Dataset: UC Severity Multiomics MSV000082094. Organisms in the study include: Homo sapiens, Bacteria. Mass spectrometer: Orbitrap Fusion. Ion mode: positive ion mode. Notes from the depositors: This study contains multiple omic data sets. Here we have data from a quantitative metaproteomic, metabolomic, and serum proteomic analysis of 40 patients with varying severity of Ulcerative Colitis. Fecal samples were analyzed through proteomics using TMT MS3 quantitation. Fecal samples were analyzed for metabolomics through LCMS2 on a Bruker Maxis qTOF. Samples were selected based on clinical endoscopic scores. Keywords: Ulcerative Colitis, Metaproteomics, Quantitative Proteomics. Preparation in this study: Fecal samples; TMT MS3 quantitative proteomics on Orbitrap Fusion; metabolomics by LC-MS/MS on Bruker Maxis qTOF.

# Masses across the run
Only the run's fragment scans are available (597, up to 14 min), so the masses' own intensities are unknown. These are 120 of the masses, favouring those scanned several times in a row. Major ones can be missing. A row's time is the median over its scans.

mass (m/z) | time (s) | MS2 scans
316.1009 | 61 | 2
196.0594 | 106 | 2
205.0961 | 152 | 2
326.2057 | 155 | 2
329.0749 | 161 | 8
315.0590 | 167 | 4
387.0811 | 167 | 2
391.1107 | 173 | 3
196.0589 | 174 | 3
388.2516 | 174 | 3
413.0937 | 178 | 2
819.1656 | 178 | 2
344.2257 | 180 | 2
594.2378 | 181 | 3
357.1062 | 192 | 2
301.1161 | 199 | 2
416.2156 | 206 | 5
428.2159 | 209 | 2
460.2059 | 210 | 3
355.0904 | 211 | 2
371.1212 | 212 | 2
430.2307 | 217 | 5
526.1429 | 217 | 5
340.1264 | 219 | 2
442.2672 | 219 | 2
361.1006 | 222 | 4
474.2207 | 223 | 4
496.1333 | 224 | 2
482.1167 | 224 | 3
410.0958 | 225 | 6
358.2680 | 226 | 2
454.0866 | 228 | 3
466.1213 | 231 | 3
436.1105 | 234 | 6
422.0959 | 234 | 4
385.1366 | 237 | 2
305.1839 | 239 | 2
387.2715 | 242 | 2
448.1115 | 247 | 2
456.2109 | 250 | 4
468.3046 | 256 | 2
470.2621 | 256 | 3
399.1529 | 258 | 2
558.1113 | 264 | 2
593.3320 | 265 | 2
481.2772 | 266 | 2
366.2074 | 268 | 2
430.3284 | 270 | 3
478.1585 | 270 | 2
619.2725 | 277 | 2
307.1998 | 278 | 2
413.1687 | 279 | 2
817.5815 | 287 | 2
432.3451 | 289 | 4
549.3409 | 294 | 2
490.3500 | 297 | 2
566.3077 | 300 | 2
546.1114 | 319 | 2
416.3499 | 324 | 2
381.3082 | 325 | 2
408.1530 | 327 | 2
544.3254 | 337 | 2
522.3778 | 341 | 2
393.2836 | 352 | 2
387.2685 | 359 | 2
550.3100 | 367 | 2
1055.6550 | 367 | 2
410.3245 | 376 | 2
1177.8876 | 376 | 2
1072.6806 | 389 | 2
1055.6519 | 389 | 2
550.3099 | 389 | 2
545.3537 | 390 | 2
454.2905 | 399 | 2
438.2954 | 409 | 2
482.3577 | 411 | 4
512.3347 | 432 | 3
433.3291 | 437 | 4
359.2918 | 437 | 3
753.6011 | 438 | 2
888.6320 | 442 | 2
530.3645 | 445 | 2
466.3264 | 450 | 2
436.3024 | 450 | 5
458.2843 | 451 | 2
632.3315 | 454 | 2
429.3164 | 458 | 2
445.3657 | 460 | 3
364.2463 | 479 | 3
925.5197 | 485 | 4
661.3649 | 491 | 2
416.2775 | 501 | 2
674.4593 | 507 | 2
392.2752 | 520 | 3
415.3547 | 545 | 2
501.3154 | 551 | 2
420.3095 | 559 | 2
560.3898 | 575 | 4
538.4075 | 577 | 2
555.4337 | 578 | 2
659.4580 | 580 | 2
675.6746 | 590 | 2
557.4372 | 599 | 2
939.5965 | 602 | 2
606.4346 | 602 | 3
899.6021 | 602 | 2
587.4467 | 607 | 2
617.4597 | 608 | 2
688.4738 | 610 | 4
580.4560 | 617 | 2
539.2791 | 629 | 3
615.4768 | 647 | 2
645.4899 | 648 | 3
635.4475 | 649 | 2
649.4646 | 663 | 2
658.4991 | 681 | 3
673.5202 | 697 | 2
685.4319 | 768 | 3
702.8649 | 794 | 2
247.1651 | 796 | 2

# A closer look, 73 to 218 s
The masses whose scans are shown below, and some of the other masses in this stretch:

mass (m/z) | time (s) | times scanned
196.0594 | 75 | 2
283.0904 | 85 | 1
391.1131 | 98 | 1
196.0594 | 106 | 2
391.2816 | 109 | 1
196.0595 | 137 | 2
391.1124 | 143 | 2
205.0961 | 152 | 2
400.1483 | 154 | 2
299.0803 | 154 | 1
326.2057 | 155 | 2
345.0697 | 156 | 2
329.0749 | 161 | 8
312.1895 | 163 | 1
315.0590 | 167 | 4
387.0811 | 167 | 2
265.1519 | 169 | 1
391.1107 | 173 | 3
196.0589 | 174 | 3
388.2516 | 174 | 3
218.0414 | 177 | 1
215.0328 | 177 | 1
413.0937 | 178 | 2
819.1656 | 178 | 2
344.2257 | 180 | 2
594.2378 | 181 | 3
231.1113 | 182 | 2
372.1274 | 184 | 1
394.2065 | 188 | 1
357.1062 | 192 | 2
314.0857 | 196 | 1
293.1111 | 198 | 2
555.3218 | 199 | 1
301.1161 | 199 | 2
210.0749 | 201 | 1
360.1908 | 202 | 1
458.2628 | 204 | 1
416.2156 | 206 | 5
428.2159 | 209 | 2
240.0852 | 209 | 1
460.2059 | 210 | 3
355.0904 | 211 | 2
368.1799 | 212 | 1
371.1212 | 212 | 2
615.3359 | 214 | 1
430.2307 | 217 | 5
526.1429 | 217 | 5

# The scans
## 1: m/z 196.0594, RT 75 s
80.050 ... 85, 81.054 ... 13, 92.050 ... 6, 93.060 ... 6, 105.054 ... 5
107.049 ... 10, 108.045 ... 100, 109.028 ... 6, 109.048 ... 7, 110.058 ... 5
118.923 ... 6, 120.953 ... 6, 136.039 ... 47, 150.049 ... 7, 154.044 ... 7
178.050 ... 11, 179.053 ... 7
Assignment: Precursor loses H2O to 178.050, C2H4O2 to 136.039. [M+H]+ of C9H9NO4, probably N-Acetyl Mesalazine, CC(=O)Nc1ccc(O)c(C(=O)O)c1.
Chance of each structure for C9H9NO4 [M+H]+:
  N-Acetyl Mesalazine, CC(=O)Nc1ccc(O)c(C(=O)O)c1, p=0.83
  none of these, p=0.17

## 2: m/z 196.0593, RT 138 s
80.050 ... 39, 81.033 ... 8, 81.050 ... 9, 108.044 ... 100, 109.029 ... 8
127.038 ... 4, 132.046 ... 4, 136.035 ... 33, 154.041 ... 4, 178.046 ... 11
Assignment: Fragment formulas: 108.044 C6H6NO+, 81.033 C5H5O+, 80.050 C5H6N+. [M+H]+ of C9H9NO4, probably N-Acetyl Mesalazine, CC(=O)Nc1ccc(O)c(C(=O)O)c1. Likely class: Benzene and substituted derivatives.
Chance of each structure for C9H9NO4 [M+H]+:
  N-Acetyl Mesalazine, CC(=O)Nc1ccc(O)c(C(=O)O)c1, p=0.87
  none of these, p=0.13

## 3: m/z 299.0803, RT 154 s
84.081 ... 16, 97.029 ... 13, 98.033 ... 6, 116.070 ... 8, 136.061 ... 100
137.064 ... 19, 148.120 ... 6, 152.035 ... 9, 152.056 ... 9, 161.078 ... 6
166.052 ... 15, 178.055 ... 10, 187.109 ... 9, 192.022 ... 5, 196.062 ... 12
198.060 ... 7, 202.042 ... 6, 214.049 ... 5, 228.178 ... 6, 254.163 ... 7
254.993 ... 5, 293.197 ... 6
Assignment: Fragments with one fitting formula: 116.070 C5H10NO2+, 97.029 C5H5O2+, 84.081 C5H10N+. Possible markers: 84.081 (lysine or pipecolate immonium). No confident formula. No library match.

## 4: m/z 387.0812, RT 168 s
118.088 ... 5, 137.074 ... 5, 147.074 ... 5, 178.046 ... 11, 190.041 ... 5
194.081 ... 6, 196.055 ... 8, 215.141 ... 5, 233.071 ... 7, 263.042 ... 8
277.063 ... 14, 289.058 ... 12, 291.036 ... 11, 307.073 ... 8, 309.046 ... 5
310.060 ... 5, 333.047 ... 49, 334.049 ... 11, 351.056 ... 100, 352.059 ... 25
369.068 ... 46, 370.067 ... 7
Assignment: C18H15N2O8+; most likely C18H14N2O8 as [M+H]+. No structure assigned.

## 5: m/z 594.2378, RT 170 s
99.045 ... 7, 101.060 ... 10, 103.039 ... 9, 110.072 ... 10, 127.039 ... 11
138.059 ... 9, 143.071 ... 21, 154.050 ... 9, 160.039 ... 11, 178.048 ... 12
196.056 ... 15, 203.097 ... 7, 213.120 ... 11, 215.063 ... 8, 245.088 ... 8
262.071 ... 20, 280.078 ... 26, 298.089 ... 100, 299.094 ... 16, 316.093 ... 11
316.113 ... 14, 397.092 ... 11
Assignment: C25H40NO15+; most likely C25H39NO15 as [M+H]+. No structure assigned. This scan alone may not settle the call.

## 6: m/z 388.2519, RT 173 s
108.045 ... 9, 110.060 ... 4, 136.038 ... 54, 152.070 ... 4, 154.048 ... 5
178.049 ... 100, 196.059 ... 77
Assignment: Tentative composition C16H38NO9+. This scan alone may not settle the call.

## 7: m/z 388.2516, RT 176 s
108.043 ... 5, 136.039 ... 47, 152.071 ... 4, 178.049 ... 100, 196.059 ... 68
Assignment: Tentative composition C16H38NO9+. This scan alone may not settle the call.

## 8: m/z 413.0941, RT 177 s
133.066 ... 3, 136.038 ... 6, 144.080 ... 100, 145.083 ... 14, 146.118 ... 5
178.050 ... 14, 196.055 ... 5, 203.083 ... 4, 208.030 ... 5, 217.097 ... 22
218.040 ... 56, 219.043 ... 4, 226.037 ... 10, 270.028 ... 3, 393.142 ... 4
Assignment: [2M+Na]+ of C9H9NO4, probably N-Acetyl Mesalazine, CC(=O)Nc1ccc(O)c(C(=O)O)c1. Likely class: Benzene and substituted derivatives. This ion alone may not settle the call.

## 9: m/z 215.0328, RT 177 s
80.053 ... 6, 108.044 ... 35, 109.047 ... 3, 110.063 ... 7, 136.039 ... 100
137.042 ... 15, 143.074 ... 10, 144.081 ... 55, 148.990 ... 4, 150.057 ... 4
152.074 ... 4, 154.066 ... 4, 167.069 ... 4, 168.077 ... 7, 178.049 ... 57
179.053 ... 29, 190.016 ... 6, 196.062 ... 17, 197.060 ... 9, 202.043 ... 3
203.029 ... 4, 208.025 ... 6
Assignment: Reads as calcium adduct ion (CaC6H11N2O4+).

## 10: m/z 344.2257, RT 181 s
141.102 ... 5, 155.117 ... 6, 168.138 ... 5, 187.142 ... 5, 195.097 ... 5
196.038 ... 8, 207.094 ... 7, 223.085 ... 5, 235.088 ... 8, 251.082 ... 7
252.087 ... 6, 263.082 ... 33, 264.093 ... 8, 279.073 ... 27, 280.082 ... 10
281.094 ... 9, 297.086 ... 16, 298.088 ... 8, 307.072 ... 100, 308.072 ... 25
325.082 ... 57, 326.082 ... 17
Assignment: Tentative composition C14H34NO8+. This scan alone may not settle the call. Some main peaks are unassigned, so the spectrum may be mixed.

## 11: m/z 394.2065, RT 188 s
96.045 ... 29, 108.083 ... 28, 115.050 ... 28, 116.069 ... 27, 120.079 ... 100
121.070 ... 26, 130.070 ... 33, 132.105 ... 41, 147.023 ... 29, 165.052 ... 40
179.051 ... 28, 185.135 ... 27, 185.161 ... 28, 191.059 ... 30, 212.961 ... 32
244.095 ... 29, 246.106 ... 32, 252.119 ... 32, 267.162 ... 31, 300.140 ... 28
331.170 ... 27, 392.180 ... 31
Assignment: Fragments with one fitting formula: 96.045 C5H6NO+. No confident formula. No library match.

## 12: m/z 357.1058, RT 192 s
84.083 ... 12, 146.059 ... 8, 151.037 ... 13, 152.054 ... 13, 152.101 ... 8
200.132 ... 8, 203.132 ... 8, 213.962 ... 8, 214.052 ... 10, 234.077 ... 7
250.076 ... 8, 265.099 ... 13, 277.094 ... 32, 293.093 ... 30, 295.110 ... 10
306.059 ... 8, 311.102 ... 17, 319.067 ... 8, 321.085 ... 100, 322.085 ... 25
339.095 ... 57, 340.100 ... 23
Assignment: Precursor loses H2O to 339.095, 2 H2O to 321.085, CH2O2 to 311.102. C18H17N2O6+; most likely C18H16N2O6 as [M+H]+. No structure assigned.
Chance of each structure for C18H16N2O6 [M+H]+:
  CCCCc1cc2c(=O)cc(C(=O)O)[nH]c2c2c(=O)cc(C(=O)O)[nH]c12, p=0.27
  none of these, p=0.73

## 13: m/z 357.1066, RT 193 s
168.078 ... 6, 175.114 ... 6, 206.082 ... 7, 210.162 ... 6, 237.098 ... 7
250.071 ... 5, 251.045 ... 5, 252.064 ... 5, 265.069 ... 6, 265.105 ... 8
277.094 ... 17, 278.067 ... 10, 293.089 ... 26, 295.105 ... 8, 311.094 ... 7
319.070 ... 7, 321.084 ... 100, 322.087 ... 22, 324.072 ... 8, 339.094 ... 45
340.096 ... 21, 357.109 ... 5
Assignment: Precursor loses CH2O2 + H2O to 293.089. Fragments: 339.094 C18H15N2O5+, 321.084 C18H13N2O4+. C18H17N2O6+; most likely C18H16N2O6 as [M+H]+. No structure assigned.

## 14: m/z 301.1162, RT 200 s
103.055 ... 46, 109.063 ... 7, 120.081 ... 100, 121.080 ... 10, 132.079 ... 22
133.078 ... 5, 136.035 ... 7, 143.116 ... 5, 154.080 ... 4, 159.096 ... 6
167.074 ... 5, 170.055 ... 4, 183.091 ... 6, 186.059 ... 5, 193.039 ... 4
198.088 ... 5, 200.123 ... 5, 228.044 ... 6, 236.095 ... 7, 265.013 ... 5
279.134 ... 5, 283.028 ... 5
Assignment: Assigned ions: 132.079 C9H10N+, 120.081 C8H10N+, 109.063 C7H9O+, 103.055 C8H7+. C16H17N2O4+; most likely C16H16N2O4 as [M+H]+. No structure assigned.

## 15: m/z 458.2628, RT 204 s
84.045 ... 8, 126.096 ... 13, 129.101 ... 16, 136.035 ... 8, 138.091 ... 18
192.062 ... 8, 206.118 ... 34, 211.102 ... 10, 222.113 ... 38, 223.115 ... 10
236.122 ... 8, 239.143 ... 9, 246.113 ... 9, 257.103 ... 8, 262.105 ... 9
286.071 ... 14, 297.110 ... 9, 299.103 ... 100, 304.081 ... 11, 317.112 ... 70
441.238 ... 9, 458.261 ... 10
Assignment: Tentative composition C25H36N3O5+.

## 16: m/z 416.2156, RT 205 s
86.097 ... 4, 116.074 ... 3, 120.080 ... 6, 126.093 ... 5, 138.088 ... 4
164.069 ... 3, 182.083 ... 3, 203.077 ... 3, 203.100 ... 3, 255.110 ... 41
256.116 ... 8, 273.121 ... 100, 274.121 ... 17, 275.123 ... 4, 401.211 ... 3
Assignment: Tentative composition C22H30N3O5+.

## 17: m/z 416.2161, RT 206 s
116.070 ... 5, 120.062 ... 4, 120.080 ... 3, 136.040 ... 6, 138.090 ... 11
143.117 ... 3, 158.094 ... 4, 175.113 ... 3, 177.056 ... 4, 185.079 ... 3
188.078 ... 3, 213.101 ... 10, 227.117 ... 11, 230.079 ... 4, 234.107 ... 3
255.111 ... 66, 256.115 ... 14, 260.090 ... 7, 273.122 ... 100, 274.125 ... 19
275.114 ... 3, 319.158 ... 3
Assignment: Tentative formulas, best first: C22H30N3O5+ 0.35. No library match.

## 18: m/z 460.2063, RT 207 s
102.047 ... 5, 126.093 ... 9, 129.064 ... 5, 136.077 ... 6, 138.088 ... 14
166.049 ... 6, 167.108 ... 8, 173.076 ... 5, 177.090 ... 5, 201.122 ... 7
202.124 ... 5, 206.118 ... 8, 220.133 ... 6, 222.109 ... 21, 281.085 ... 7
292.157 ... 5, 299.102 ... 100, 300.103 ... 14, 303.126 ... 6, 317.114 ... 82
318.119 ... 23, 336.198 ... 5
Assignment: Tentative composition C23H30N3O7+.

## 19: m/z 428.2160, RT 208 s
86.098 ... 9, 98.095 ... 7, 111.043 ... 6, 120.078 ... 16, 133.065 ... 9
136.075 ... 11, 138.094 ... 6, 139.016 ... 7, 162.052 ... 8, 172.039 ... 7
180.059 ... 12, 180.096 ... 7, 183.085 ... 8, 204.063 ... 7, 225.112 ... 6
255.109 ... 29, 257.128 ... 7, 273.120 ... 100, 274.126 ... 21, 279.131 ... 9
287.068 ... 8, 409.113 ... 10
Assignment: Tentative composition C23H30N3O5+.

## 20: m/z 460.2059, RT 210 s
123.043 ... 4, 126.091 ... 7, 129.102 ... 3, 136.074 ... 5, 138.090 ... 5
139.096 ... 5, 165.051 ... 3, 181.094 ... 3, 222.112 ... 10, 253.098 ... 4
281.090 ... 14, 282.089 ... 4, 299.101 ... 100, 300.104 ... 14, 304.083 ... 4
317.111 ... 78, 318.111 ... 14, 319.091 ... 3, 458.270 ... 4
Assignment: Tentative composition C23H30N3O7+.

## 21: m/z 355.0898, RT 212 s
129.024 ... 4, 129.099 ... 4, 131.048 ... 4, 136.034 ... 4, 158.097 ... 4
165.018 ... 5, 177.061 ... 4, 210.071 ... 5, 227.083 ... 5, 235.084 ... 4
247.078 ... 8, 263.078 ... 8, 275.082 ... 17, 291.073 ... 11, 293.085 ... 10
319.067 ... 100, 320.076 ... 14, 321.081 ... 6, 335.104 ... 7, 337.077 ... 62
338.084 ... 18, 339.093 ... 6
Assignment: Precursor loses CH2O2 + H2O to 291.073. Tentative formulas, best first: C16H14F3N2O4+ 0.16. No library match.

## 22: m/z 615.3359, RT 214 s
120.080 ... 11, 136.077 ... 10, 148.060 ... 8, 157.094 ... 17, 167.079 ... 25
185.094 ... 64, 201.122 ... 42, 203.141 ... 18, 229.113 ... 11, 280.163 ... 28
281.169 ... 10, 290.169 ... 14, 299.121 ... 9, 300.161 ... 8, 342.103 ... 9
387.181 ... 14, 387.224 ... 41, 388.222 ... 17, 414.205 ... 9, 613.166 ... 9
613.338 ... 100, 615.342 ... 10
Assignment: C27H47N6O10+; most likely C27H46N6O10 as [M+H]+. No structure assigned.

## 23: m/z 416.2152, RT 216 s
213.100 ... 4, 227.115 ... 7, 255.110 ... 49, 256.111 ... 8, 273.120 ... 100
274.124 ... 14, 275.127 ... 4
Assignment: Assigned ions: 273.120 C15H17N2O3+, 255.110 C15H15N2O2+. Tentative composition C22H30N3O5+.

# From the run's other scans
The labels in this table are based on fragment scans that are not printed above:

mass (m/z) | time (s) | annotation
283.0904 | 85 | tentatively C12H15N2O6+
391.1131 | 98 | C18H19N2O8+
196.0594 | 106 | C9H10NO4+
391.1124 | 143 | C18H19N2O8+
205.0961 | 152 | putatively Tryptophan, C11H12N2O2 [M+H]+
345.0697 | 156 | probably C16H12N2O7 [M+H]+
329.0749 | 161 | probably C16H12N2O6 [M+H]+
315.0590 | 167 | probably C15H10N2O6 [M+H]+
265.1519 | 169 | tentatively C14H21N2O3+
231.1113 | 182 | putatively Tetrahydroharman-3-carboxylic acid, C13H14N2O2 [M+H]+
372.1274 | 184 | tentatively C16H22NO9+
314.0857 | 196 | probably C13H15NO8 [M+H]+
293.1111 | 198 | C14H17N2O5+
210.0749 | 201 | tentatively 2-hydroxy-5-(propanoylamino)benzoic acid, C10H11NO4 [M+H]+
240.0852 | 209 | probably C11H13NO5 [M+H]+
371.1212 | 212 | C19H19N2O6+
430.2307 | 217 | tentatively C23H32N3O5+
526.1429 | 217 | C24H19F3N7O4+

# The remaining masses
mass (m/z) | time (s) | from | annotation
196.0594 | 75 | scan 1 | likely N-Acetyl Mesalazine, C9H9NO4 [M+H]+
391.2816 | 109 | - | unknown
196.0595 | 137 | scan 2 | likely N-Acetyl Mesalazine, C9H9NO4 [M+H]+
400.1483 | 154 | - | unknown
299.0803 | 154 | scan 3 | unknown
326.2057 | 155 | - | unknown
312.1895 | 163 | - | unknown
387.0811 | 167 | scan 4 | probably C18H14N2O8 [M+H]+
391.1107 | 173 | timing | probably [2M+H]+ of the molecule that gives 413.0937 (likely N-Acetyl Mesalazine)
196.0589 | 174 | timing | probably [M+H]+ of the molecule that gives 413.0937 (likely N-Acetyl Mesalazine)
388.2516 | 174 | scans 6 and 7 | tentatively C16H38NO9+
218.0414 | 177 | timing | probably [M+Na]+ of the molecule that gives 413.0937 (likely N-Acetyl Mesalazine)
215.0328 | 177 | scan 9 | probably a calcium adduct ion
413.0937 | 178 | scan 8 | likely N-Acetyl Mesalazine, C9H9NO4 [2M+Na]+
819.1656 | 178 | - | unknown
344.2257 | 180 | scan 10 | tentatively C14H34NO8+ (the spectrum may be mixed)
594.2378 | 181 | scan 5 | probably C25H39NO15 [M+H]+
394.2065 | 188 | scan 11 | unknown
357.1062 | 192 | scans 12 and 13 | probably C18H16N2O6 [M+H]+
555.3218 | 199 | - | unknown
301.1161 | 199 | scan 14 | probably C16H16N2O4 [M+H]+
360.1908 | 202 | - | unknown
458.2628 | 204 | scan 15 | tentatively C25H36N3O5+
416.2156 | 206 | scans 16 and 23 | tentatively C22H30N3O5+
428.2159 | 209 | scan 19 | tentatively C23H30N3O5+
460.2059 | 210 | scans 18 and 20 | tentatively C23H30N3O7+
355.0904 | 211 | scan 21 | unknown
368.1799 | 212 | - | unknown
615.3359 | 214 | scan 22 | probably C27H46N6O10 [M+H]+

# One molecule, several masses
- At 178 s, 4 masses probably come from one molecule, likely N-Acetyl Mesalazine (C9H9NO4): 413.0937 [2M+Na]+, 196.0589 [M+H]+, 218.0414 [M+Na]+ and 391.1107 [2M+H]+.